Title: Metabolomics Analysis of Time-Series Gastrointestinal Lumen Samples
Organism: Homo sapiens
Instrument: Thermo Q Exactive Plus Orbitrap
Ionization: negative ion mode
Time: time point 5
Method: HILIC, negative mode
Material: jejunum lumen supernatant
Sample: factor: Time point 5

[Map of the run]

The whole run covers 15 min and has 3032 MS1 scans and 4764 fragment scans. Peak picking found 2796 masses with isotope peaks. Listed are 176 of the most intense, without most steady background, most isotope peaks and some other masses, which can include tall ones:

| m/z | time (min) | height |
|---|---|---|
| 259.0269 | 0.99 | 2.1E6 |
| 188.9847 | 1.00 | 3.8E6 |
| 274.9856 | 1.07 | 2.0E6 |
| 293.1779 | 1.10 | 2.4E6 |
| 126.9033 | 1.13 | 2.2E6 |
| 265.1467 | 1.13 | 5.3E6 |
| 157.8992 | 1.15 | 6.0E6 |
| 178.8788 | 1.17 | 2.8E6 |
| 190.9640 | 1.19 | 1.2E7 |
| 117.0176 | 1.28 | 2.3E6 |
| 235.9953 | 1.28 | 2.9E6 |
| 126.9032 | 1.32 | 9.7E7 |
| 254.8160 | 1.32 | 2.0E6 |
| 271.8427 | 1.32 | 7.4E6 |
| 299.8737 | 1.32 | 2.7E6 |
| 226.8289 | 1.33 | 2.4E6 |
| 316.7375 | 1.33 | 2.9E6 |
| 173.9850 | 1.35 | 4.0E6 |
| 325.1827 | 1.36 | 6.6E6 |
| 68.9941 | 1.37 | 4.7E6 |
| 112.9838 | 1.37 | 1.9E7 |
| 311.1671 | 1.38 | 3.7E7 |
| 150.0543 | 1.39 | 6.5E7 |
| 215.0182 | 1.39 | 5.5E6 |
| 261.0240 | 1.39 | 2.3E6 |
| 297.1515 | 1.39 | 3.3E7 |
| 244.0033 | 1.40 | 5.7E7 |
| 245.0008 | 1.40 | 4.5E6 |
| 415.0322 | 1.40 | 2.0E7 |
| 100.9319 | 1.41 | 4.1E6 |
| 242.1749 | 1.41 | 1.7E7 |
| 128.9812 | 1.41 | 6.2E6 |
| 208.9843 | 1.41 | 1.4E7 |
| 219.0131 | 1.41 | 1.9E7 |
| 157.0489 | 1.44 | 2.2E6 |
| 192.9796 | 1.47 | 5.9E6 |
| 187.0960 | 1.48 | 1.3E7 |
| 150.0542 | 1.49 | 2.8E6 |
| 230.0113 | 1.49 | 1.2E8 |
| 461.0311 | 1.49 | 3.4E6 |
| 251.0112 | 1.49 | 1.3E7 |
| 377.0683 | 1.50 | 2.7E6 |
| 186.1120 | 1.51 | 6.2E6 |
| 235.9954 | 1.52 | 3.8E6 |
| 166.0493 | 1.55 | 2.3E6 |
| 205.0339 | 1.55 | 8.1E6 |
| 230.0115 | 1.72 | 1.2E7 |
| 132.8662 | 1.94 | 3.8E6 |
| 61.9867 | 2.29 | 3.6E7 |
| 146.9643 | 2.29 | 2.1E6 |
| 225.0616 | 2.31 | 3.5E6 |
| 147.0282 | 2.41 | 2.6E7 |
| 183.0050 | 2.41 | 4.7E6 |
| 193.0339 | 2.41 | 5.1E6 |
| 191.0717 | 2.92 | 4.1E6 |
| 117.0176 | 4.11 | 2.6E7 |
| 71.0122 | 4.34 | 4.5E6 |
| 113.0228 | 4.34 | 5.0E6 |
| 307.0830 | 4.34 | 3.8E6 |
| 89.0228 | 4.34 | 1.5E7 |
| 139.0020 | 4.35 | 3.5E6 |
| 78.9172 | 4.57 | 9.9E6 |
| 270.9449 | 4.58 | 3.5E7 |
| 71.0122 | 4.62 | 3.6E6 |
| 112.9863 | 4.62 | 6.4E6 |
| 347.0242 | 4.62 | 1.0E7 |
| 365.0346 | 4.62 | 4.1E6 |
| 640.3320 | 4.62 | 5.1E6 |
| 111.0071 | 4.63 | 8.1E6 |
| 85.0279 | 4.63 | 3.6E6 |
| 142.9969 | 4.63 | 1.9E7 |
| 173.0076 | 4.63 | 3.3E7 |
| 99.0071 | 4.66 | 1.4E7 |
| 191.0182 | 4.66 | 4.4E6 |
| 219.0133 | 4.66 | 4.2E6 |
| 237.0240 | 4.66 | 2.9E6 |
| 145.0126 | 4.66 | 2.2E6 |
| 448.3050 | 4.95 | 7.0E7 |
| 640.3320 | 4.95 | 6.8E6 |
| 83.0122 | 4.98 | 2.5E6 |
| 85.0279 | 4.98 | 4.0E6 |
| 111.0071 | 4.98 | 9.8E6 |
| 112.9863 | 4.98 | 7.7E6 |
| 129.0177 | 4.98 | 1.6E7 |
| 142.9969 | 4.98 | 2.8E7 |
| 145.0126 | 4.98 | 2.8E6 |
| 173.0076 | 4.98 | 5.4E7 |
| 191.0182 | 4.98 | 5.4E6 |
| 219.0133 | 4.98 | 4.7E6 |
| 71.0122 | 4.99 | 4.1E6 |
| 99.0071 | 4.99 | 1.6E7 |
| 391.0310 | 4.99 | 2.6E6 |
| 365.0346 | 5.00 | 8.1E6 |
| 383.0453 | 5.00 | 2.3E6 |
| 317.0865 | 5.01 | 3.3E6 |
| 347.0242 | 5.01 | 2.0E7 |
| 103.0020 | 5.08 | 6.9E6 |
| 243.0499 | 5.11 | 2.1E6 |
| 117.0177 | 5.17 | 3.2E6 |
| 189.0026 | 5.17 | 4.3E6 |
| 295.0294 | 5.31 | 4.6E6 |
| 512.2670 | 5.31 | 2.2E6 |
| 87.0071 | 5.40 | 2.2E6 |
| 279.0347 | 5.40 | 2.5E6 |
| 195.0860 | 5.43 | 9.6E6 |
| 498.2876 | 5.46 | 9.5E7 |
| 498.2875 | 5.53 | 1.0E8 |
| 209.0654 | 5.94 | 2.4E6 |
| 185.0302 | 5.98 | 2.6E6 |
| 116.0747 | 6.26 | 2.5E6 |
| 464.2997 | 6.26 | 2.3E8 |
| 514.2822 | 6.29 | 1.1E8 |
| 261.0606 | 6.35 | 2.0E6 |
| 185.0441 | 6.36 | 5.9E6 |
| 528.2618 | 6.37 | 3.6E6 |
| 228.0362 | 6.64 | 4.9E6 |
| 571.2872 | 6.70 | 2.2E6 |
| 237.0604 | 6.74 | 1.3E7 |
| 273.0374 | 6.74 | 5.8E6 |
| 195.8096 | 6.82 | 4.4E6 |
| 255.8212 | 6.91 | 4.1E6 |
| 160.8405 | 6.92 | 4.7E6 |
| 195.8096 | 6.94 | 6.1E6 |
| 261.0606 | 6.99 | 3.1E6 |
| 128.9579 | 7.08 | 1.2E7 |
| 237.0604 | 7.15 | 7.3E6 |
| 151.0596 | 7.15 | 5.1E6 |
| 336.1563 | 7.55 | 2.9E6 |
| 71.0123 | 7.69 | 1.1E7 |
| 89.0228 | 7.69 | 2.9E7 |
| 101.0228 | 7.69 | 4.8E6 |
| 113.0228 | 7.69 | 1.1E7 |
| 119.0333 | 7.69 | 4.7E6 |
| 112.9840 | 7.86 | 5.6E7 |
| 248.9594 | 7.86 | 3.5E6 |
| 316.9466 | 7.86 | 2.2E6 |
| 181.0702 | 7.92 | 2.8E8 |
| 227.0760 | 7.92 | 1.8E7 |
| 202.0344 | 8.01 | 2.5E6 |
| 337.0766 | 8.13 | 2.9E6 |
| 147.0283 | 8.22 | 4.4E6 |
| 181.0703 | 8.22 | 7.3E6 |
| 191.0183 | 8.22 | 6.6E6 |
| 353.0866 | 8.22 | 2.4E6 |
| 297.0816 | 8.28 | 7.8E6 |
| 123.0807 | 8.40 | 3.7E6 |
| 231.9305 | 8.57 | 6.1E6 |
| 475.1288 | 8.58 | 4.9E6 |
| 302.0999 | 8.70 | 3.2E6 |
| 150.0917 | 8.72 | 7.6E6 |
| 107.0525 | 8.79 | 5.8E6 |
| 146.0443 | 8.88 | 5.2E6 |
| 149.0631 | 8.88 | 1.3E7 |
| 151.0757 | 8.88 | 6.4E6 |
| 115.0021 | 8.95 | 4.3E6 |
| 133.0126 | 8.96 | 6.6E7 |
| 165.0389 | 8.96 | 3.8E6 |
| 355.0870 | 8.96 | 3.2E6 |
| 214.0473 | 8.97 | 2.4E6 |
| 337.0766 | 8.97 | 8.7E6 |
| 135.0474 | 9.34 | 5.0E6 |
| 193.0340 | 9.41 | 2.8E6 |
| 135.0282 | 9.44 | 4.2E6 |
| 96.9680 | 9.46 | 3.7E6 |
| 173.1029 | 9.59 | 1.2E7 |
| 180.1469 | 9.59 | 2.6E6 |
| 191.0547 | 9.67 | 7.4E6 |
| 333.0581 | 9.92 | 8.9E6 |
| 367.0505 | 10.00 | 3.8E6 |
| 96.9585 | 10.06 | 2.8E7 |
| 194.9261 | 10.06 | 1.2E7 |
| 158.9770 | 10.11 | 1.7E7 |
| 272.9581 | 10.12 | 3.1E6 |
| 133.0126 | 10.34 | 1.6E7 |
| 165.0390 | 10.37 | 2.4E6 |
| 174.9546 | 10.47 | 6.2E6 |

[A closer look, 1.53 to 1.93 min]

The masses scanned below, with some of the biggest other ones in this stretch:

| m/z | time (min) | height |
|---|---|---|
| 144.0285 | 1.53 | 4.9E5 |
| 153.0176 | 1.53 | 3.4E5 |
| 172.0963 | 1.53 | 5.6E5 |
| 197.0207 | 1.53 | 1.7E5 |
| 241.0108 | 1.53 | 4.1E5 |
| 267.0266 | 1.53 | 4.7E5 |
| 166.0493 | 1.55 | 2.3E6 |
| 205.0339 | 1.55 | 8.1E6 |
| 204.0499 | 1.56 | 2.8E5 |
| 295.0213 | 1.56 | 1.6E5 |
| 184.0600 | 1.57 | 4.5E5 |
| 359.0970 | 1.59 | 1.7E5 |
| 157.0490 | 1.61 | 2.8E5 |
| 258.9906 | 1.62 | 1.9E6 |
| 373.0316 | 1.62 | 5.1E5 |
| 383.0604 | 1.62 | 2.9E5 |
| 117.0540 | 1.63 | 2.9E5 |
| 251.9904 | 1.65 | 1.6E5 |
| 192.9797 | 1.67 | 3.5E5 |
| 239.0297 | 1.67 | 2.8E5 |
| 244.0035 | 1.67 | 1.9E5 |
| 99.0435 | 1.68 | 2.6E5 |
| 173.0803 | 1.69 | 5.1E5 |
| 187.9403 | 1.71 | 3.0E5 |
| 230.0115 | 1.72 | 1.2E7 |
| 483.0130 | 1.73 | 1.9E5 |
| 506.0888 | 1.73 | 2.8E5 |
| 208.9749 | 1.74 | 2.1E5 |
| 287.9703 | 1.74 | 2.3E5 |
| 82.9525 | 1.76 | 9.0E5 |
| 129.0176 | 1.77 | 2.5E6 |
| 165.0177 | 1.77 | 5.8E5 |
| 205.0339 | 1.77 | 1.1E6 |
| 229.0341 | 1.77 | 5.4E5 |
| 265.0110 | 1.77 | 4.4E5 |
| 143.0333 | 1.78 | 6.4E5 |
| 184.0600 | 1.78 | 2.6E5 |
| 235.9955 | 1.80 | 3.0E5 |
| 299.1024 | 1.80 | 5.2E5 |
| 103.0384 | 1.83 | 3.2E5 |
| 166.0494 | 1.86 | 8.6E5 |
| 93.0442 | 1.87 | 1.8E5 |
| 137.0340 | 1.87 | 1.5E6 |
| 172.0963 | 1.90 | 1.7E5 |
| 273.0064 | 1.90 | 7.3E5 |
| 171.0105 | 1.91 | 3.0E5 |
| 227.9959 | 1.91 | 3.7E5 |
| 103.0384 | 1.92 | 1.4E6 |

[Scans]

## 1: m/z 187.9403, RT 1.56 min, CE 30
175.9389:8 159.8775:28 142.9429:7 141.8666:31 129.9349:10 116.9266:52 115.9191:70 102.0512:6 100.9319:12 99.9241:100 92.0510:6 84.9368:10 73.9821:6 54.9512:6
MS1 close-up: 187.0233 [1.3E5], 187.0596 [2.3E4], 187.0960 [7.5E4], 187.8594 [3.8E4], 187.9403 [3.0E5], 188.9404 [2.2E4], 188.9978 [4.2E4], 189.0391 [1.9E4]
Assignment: Reads as inorganic or metal-containing ion.

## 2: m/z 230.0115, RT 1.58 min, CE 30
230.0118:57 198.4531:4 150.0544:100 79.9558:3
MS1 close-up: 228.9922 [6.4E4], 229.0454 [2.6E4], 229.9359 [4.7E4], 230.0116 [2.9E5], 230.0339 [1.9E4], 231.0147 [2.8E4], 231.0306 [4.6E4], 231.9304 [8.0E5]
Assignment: [M-H]- of C8H9NO5S: Paracetamol sulfate, CC(=O)Nc1ccc(OS(=O)(=O)O)cc1.
Ranked candidates for C8H9NO5S [M-H]-:
  Paracetamol sulfate, CC(=O)Nc1ccc(OS(=O)(=O)O)cc1 (0.96)
  not listed (0.04)
Peak formulas, by exact mass:
  230.0118 precursor
  150.0544 C8H8NO2- loss of SO3

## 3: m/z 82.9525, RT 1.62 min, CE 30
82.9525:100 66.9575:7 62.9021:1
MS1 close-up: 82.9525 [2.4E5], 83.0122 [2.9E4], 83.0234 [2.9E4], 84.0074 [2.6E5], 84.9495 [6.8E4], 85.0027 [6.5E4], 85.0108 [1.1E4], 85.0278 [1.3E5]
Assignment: Reads as inorganic or metal-containing ion. This scan alone may not settle the call.

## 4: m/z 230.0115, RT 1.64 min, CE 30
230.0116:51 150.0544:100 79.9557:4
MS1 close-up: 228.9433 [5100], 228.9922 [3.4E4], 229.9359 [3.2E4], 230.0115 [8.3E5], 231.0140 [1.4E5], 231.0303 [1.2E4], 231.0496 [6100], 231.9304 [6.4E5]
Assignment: [M-H]- of C8H9NO5S: Paracetamol sulfate, CC(=O)Nc1ccc(OS(=O)(=O)O)cc1.
Ranked candidates for C8H9NO5S [M-H]-:
  Paracetamol sulfate, CC(=O)Nc1ccc(OS(=O)(=O)O)cc1 (0.96)
  not listed (0.04)
Peak formulas, by exact mass:
  230.0116 precursor
  150.0544 C8H8NO2- loss of SO3

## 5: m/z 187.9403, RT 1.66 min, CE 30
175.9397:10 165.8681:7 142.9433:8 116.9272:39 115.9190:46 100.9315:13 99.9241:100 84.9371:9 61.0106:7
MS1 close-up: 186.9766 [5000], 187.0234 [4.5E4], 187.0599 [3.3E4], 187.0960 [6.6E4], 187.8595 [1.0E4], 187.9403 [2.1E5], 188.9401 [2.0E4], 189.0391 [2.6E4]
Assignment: Reads as inorganic or metal-containing ion.

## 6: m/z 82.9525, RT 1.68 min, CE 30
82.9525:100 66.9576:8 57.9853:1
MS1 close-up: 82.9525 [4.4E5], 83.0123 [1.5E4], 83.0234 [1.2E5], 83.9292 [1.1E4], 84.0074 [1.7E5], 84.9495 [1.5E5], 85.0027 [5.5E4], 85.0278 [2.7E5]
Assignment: Reads as inorganic or metal-containing ion. This scan alone may not settle the call.

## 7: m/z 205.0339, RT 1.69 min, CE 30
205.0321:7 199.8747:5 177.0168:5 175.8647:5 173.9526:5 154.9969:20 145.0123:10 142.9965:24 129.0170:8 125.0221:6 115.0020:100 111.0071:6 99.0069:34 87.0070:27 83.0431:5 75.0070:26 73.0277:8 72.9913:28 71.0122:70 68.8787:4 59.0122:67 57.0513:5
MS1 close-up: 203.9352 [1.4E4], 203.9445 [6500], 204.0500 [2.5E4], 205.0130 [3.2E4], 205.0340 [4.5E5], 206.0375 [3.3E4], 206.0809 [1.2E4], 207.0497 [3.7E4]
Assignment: C7H9O7-; most likely C7H10O7 as [M-H]-. No structure assigned.
Ranked candidates for C7H10O7 [M-H]-:
  3,4-dihydroxy-2-(1,2,3-trihydroxypropyl)-2H-furan-5-one, O=C1OC(C(O)C(O)CO)C(O)=C1O (0.11)
  COOC1=C(O)C(=O)OC1C(O)CO (0.06)
  O=C1OC(C(O)(CO)CO)C(O)=C1O (0.05)
  O=C1OC(C(O)CO)C(OCO)=C1O (in silico) (0.04)
  O=C1OC(C(O)CO)C(O)C(O)=C1O (0.04)
  not listed (0.70)
Peak formulas, by exact mass:
  205.0321 precursor
  145.0123 C5H5O5- loss of C2H4O2
  142.9965 C5H3O5- loss of C2H6O2
  129.0170 C5H5O4- loss of C2H4O3
  125.0221 C6H5O3- loss of CH4O4
  115.0020 C4H3O4- loss of C3H6O3
  111.0071 C5H3O3- loss of C2H6O4
  99.0069 C4H3O3-
  87.0070 C3H3O3-
  75.0070 C2H3O3-
  73.0277 C3H5O2-
  72.9913 C2HO3-
  71.0122 C3H3O2-
  59.0122 C2H3O2-

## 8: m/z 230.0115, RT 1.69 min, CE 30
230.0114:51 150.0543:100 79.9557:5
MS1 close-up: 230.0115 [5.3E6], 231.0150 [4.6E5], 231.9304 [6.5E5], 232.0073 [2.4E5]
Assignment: [M-H]- of C8H9NO5S: Paracetamol sulfate, CC(=O)Nc1ccc(OS(=O)(=O)O)cc1.
Ranked candidates for C8H9NO5S [M-H]-:
  Paracetamol sulfate, CC(=O)Nc1ccc(OS(=O)(=O)O)cc1 (0.96)
  not listed (0.04)
Peak formulas, by exact mass:
  230.0114 precursor
  150.0543 C8H8NO2- loss of SO3

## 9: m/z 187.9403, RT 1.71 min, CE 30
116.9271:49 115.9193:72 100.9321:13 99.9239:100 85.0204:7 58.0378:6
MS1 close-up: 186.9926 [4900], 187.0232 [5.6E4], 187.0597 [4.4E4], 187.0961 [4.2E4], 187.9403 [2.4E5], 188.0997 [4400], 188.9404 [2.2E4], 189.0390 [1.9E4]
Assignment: Reads as inorganic or metal-containing ion.

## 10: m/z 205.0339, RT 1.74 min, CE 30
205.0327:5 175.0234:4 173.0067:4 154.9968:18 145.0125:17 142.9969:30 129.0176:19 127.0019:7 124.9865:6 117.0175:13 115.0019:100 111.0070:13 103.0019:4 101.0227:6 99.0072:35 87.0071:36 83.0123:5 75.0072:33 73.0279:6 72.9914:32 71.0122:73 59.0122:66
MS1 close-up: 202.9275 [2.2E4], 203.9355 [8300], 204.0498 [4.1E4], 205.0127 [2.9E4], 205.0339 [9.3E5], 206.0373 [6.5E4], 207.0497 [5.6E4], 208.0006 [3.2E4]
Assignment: Ion formula C7H9O7-; adduct and structure open.
Peak formulas, by exact mass:
  205.0327 precursor
  173.0067 C6H5O6- loss of CH4O
  145.0125 C5H5O5- loss of C2H4O2
  142.9969 C5H3O5- loss of C2H6O2
  129.0176 C5H5O4- loss of C2H4O3
  127.0019 C5H3O4- loss of C2H6O3
  117.0175 C4H5O4- loss of C3H4O3
  115.0019 C4H3O4- loss of C3H6O3
  111.0070 C5H3O3- loss of C2H6O4
  101.0227 C4H5O3-
  99.0072 C4H3O3-
  87.0071 C3H3O3-
  83.0123 C4H3O2-
  75.0072 C2H3O3-
  73.0279 C3H5O2-
  72.9914 C2HO3-
  71.0122 C3H3O2-
  59.0122 C2H3O2-

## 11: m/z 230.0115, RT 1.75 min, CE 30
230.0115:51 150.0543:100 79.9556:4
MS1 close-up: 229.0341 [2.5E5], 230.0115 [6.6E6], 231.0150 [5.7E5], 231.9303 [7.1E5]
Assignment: [M-H]- of C8H9NO5S: Paracetamol sulfate, CC(=O)Nc1ccc(OS(=O)(=O)O)cc1.
Ranked candidates for C8H9NO5S [M-H]-:
  Paracetamol sulfate, CC(=O)Nc1ccc(OS(=O)(=O)O)cc1 (0.96)
  not listed (0.04)
Peak formulas, by exact mass:
  230.0115 precursor
  150.0543 C8H8NO2- loss of SO3

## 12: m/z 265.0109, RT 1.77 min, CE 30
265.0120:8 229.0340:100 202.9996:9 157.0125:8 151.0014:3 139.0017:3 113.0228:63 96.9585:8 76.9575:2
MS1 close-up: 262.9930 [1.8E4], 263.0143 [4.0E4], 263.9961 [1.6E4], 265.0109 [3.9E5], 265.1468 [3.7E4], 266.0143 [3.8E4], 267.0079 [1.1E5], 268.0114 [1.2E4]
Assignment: Tentative composition C9H10ClO7-. Another ion of the same compound would help confirm this.
Peak formulas, by exact mass:
  265.0120 precursor
  229.0340 C9H9O7- loss of HCl
  157.0125 C6H5O5-
  113.0228 C5H5O3-

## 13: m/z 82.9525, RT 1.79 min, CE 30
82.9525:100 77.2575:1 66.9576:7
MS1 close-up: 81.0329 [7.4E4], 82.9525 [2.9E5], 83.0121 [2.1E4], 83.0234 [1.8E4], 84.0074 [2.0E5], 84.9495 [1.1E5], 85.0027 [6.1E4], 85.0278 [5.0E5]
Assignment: Reads as inorganic or metal-containing ion. This scan alone may not settle the call.

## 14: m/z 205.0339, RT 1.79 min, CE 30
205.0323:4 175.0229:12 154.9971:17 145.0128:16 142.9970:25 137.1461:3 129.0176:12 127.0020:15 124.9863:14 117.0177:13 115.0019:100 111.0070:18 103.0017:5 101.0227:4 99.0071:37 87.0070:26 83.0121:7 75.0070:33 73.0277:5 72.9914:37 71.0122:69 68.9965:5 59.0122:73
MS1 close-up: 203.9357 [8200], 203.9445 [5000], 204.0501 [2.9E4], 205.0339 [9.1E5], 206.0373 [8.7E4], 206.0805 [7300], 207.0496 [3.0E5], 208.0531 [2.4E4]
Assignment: Ion formula C7H9O7-; adduct and structure open.
Peak formulas, by exact mass:
  205.0323 precursor
  175.0229 C6H7O6- loss of CH2O
  145.0128 C5H5O5- loss of C2H4O2
  142.9970 C5H3O5- loss of C2H6O2
  129.0176 C5H5O4- loss of C2H4O3
  127.0020 C5H3O4- loss of C2H6O3
  117.0177 C4H5O4- loss of C3H4O3
  115.0019 C4H3O4- loss of C3H6O3
  111.0070 C5H3O3- loss of C2H6O4
  103.0017 C3H3O4-
  101.0227 C4H5O3-
  99.0071 C4H3O3-
  87.0070 C3H3O3-
  83.0121 C4H3O2-
  75.0070 C2H3O3-
  73.0277 C3H5O2-
  72.9914 C2HO3-
  71.0122 C3H3O2-
  68.9965 C3HO2-
  59.0122 C2H3O2-

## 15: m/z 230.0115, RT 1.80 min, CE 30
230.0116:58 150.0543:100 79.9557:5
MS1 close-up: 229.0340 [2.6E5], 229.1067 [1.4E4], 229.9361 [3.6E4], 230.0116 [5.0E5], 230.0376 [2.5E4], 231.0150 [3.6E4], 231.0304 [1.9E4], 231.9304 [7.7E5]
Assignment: [M-H]- of C8H9NO5S: Paracetamol sulfate, CC(=O)Nc1ccc(OS(=O)(=O)O)cc1.
Ranked candidates for C8H9NO5S [M-H]-:
  Paracetamol sulfate, CC(=O)Nc1ccc(OS(=O)(=O)O)cc1 (0.96)
  not listed (0.04)
Peak formulas, by exact mass:
  230.0116 precursor
  150.0543 C8H8NO2- loss of SO3

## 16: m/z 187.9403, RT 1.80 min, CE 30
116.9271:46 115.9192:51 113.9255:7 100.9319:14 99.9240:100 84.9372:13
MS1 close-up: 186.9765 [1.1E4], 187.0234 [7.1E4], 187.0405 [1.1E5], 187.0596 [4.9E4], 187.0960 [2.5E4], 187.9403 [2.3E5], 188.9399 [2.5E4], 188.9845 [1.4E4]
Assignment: Reads as inorganic or metal-containing ion.

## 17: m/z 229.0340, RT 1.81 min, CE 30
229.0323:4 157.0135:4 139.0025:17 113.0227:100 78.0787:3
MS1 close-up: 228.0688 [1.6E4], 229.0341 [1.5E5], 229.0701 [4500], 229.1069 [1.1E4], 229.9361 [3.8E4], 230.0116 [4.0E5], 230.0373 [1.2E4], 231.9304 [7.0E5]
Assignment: Appears at about the same time as scan 12, which has this ion among its fragments, so it may be a piece formed before the scan. From this scan alone: Tentative composition C9H9O7-.
Ranked candidates for C9H10O7 [M-H]-:
  CC(=O)C1OC2=C(O1)C(C(O)CO)OC2=O (0.26)
  C=CC(=O)OCC(O)c1oc(O)c(O)c1O (0.09)
  O=CC=COC1C(=O)C(=O)OC1C(O)CO (0.04)
  not listed (0.61)
Peak formulas, by exact mass:
  229.0323 precursor
  113.0227 C5H5O3-

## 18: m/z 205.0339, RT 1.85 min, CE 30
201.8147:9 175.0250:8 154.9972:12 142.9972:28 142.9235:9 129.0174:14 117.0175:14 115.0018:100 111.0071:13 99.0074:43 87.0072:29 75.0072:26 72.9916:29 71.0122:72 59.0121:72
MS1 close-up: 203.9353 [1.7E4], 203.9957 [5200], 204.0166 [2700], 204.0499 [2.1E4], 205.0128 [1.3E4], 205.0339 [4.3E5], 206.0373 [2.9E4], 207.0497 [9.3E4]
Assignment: C7H9O7-; most likely C7H10O7 as [M-H]-. No structure assigned.
Ranked candidates for C7H10O7 [M-H]-:
  3,4-dihydroxy-2-(1,2,3-trihydroxypropyl)-2H-furan-5-one, O=C1OC(C(O)C(O)CO)C(O)=C1O (0.11)
  COOC1=C(O)C(=O)OC1C(O)CO (0.06)
  O=C1OC(C(O)(CO)CO)C(O)=C1O (0.05)
  O=C1OC(C(O)CO)C(OCO)=C1O (in silico) (0.04)
  O=C1OC(C(O)CO)C(O)C(O)=C1O (0.04)
  not listed (0.70)
Peak formulas, by exact mass:
  175.0250 C6H7O6- loss of CH2O
  142.9972 C5H3O5- loss of C2H6O2
  129.0174 C5H5O4- loss of C2H4O3
  117.0175 C4H5O4- loss of C3H4O3
  115.0018 C4H3O4- loss of C3H6O3
  111.0071 C5H3O3- loss of C2H6O4
  99.0074 C4H3O3-
  87.0072 C3H3O3-
  75.0072 C2H3O3-
  72.9916 C2HO3-
  71.0122 C3H3O2-
  59.0121 C2H3O2-

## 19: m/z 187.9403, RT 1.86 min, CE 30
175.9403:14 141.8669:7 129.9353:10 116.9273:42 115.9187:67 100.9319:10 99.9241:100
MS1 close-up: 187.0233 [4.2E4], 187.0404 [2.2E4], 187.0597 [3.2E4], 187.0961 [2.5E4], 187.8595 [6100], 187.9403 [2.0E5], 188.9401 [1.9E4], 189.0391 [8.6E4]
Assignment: Reads as inorganic or metal-containing ion.

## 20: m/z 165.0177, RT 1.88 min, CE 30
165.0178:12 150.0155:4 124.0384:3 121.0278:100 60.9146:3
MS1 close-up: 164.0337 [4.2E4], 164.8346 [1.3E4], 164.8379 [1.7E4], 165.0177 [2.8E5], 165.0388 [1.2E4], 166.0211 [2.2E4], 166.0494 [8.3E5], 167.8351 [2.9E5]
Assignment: C8H5O4-; most likely C8H6O4 as [M-H]-. No structure assigned.
Peak formulas, by exact mass:
  165.0178 precursor
  121.0278 C7H5O2- loss of CO2

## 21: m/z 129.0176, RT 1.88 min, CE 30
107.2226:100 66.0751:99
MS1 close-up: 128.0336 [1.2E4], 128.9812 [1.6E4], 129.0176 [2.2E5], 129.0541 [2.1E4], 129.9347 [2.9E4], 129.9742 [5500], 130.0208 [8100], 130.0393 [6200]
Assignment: Tentative composition C5H5O4-. This scan alone may not settle the call. Much of the strong signal is not assigned to this ion.

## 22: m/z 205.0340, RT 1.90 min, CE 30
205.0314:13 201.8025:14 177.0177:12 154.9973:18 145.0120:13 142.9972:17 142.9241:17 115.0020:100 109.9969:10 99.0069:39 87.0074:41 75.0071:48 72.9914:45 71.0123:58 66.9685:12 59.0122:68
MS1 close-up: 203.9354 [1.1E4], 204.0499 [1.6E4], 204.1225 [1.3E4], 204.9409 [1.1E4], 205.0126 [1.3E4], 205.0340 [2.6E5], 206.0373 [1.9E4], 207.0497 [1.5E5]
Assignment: Ion formula C7H9O7-; adduct and structure open.
Peak formulas, by exact mass:
  205.0314 precursor
  145.0120 C5H5O5- loss of C2H4O2
  142.9972 C5H3O5- loss of C2H6O2
  115.0020 C4H3O4- loss of C3H6O3
  99.0069 C4H3O3-
  87.0074 C3H3O3-
  75.0071 C2H3O3-
  72.9914 C2HO3-
  71.0123 C3H3O2-
  59.0122 C2H3O2-

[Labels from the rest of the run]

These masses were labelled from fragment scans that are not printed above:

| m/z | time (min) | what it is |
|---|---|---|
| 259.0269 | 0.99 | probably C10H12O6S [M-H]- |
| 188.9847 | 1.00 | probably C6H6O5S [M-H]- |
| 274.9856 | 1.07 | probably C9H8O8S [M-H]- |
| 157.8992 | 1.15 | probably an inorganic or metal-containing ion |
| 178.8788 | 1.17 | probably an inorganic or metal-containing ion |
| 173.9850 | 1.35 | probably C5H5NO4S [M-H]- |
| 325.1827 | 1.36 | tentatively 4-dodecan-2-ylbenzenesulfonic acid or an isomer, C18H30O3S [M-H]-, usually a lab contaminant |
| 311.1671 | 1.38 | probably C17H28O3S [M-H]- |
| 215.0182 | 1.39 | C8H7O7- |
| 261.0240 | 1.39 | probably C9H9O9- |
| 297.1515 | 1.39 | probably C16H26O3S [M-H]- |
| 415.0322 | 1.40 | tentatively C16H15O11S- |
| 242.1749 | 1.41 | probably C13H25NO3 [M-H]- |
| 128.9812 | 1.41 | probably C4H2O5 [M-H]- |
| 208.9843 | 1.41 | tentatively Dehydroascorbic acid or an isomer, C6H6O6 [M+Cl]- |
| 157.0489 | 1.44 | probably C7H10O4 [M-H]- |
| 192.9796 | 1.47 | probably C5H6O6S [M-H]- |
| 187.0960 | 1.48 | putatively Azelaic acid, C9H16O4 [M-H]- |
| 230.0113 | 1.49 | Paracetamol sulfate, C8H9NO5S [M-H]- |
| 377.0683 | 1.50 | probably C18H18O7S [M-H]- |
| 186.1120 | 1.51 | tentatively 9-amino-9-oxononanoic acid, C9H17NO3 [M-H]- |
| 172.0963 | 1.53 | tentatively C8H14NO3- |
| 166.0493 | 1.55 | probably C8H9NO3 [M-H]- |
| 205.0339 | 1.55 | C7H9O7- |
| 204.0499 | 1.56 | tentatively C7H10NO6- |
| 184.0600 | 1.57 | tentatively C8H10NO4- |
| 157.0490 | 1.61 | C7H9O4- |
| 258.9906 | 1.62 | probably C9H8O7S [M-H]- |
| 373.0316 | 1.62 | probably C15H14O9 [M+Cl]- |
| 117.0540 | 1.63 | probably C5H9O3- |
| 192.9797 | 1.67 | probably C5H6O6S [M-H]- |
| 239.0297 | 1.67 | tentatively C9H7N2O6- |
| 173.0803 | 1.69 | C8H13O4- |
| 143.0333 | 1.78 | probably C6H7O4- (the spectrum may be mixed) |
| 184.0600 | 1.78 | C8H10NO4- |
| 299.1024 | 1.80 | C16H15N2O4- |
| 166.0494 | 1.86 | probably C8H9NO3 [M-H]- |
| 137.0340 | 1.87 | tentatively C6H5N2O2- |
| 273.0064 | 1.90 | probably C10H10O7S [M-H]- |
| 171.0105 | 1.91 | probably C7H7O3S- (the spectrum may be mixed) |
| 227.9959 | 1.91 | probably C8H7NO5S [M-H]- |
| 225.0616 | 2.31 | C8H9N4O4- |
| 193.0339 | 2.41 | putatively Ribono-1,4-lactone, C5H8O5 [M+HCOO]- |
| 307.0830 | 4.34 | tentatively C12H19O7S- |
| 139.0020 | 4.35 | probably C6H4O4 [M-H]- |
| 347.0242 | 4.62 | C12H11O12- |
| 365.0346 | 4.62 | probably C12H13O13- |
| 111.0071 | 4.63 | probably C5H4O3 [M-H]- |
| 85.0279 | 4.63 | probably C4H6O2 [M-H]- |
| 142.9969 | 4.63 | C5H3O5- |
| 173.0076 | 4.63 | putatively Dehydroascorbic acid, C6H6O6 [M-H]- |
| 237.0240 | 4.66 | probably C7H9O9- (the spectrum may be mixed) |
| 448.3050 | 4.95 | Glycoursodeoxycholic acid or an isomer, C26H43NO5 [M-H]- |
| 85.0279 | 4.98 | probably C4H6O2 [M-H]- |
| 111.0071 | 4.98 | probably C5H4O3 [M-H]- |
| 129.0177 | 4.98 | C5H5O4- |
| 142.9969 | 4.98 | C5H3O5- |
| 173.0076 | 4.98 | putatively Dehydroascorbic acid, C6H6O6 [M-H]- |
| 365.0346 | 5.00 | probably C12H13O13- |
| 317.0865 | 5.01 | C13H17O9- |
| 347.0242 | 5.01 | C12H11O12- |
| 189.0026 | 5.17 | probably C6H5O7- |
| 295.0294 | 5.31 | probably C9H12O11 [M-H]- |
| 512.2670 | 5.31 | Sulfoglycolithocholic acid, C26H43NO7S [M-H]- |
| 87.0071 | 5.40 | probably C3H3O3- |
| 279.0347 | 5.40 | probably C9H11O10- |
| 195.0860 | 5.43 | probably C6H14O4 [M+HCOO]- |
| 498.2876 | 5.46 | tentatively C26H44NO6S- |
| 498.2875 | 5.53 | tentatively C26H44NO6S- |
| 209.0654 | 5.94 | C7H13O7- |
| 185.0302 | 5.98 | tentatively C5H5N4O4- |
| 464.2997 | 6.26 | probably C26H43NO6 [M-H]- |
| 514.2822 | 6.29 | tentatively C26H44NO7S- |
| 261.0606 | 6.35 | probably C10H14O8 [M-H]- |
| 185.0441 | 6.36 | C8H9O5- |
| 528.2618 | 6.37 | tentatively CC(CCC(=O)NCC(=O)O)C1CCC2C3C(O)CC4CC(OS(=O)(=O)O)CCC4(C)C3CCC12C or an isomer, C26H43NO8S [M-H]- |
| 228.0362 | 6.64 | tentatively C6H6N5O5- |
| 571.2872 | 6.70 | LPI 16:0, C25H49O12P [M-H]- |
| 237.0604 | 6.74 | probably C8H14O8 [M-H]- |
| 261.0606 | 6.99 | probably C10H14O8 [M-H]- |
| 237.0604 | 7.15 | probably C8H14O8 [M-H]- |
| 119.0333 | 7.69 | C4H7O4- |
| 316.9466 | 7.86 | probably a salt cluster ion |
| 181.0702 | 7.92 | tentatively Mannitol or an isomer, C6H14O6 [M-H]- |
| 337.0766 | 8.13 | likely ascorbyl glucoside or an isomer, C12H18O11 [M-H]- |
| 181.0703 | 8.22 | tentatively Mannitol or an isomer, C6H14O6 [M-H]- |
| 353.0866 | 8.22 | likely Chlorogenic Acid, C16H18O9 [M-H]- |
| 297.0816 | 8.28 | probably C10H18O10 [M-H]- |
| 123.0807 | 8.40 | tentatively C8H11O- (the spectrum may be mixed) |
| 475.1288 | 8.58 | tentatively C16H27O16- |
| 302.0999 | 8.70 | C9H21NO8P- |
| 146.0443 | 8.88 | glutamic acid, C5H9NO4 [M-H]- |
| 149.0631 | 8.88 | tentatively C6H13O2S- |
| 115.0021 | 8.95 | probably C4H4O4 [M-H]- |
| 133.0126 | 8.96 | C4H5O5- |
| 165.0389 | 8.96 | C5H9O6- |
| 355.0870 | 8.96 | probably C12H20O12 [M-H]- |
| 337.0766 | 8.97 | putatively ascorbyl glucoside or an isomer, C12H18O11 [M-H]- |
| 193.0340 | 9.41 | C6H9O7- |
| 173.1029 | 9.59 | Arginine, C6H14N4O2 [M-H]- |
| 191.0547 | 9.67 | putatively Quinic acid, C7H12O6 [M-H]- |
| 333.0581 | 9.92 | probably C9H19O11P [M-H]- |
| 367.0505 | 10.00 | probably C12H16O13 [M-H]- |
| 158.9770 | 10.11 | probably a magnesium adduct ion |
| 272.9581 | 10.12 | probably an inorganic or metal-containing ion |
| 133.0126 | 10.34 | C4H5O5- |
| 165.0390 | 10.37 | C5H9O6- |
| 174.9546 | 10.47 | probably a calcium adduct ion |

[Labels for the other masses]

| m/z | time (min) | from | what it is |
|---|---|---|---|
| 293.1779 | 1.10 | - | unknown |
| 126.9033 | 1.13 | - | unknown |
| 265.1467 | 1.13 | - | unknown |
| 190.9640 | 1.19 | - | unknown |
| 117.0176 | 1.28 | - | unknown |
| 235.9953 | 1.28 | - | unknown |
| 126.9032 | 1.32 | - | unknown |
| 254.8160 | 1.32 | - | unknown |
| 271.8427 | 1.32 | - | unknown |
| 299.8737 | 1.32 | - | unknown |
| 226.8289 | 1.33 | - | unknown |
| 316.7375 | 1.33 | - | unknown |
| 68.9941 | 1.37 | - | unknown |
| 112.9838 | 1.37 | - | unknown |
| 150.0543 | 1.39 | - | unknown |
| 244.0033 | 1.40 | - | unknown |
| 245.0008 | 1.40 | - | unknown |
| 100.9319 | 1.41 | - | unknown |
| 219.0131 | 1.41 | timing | probably [M+HCOO]- of the molecule that gives 208.9843 (tentatively Dehydroascorbic acid or an isomer) |
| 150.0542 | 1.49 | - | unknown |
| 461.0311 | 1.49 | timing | probably [2M-H]- of the molecule that gives 230.0113 (Paracetamol sulfate) |
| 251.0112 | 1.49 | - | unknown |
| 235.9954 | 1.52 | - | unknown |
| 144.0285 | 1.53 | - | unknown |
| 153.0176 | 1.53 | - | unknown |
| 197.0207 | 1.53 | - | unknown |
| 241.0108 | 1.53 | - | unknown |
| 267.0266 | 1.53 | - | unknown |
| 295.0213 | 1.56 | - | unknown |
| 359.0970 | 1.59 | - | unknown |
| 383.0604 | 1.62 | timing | probably [M+HCOO]- of the molecule that gives 373.0316 (C15H14O9) |
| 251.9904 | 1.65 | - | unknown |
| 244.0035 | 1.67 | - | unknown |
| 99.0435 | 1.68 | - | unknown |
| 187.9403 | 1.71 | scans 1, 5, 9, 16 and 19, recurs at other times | probably an inorganic or metal-containing ion (perhaps background, or a peak's tail) |
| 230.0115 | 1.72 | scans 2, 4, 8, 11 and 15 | Paracetamol sulfate, C8H9NO5S [M-H]- |
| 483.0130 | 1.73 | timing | probably [2M+Na-2H]- of the molecule that gives 230.0115 (Paracetamol sulfate) |
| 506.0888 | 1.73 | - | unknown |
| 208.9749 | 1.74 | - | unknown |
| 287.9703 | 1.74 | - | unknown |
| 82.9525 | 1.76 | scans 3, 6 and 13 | probably an inorganic or metal-containing ion |
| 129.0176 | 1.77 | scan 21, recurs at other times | tentatively C5H5O4- (the spectrum may be mixed) (perhaps background, or a peak's tail) |
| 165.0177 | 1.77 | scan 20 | probably C8H6O4 [M-H]- |
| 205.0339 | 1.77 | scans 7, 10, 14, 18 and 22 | probably C7H10O7 [M-H]- |
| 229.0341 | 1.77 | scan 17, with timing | C9H9O7-, probably an in-source fragment of the molecule that gives 265.0110 (tentatively C9H10ClO7-) |
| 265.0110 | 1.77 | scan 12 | tentatively C9H10ClO7- |
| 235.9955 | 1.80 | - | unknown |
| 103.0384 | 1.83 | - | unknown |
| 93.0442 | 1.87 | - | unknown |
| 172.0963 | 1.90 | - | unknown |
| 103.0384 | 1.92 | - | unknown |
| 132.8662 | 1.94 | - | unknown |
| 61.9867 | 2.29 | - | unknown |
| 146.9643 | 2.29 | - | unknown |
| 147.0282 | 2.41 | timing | probably [M-H]- of the molecule that gives 193.0339 (putatively Ribono-1,4-lactone) |
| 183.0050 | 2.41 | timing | probably [M+Cl]- of the molecule that gives 193.0339 (putatively Ribono-1,4-lactone) |
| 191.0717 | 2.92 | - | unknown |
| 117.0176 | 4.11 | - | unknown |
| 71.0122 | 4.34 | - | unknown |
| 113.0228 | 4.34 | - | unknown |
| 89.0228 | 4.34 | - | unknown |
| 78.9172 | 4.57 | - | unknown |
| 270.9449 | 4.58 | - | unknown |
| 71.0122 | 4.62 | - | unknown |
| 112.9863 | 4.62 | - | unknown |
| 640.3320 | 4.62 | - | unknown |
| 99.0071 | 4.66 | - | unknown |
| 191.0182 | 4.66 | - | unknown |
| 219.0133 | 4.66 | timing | probably [M+HCOO]- of the molecule that gives 173.0076 (putatively Dehydroascorbic acid) |
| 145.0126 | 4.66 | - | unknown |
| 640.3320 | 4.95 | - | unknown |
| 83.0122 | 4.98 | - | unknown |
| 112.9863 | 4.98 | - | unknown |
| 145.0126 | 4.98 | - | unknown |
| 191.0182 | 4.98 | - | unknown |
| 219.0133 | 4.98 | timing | probably [M+HCOO]- of the molecule that gives 173.0076 (putatively Dehydroascorbic acid) |
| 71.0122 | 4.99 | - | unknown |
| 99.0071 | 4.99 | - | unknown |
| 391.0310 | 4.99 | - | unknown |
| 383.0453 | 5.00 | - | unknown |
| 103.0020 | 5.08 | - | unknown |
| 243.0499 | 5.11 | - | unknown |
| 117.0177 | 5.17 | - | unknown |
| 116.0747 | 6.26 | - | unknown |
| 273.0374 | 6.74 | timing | probably [M+Cl]- of the molecule that gives 237.0604 (C8H14O8) |
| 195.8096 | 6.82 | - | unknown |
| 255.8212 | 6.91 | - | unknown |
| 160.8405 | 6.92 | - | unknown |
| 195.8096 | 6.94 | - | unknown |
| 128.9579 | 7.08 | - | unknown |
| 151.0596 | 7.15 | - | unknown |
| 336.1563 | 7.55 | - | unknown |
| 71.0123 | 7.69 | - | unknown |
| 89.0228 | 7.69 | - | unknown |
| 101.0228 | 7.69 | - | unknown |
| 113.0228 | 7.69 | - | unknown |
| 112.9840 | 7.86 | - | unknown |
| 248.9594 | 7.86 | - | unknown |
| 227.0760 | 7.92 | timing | probably [M+HCOO]- of the molecule that gives 181.0702 (tentatively Mannitol or an isomer) |
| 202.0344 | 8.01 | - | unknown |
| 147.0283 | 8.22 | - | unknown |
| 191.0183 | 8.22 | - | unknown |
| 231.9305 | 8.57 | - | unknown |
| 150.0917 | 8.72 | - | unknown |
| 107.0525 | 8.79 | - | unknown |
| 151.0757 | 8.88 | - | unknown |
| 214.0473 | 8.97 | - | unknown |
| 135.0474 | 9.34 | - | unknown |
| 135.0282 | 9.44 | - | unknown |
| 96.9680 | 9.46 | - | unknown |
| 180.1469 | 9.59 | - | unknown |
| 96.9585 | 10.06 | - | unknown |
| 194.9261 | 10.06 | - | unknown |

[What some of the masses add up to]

- At 1.41 min, 2 masses probably come from one molecule, tentatively Dehydroascorbic acid or an isomer (C6H6O6): 208.9843 [M+Cl]- and 219.0131 [M+HCOO]-.
- At 1.49 min, 2 masses probably come from one molecule, Paracetamol sulfate (C8H9NO5S): 230.0113 [M-H]- and 461.0311 [2M-H]-.
- At 1.62 min, 2 masses probably come from one molecule, C15H14O9: 373.0316 [M+Cl]- and 383.0604 [M+HCOO]-.
- At 1.72 min, 2 masses probably come from one molecule, Paracetamol sulfate (C8H9NO5S): 230.0115 [M-H]- and 483.0130 [2M+Na-2H]-.
- At 2.41 min, 3 masses probably come from one molecule, putatively Ribono-1,4-lactone (C5H8O5): 193.0339 [M+HCOO]-, 147.0282 [M-H]- and 183.0050 [M+Cl]-.
- At 4.63 min, 2 masses probably come from one molecule, putatively Dehydroascorbic acid (C6H6O6): 173.0076 [M-H]- and 219.0133 [M+HCOO]-.
- At 4.98 min, 2 masses probably come from one molecule, putatively Dehydroascorbic acid (C6H6O6): 173.0076 [M-H]- and 219.0133 [M+HCOO]-.
- At 6.74 min, 2 masses probably come from one molecule, C8H14O8: 237.0604 [M-H]- and 273.0374 [M+Cl]-.
- At 7.92 min, 2 masses probably come from one molecule, tentatively Mannitol or an isomer (C6H14O6): 181.0702 [M-H]- and 227.0760 [M+HCOO]-.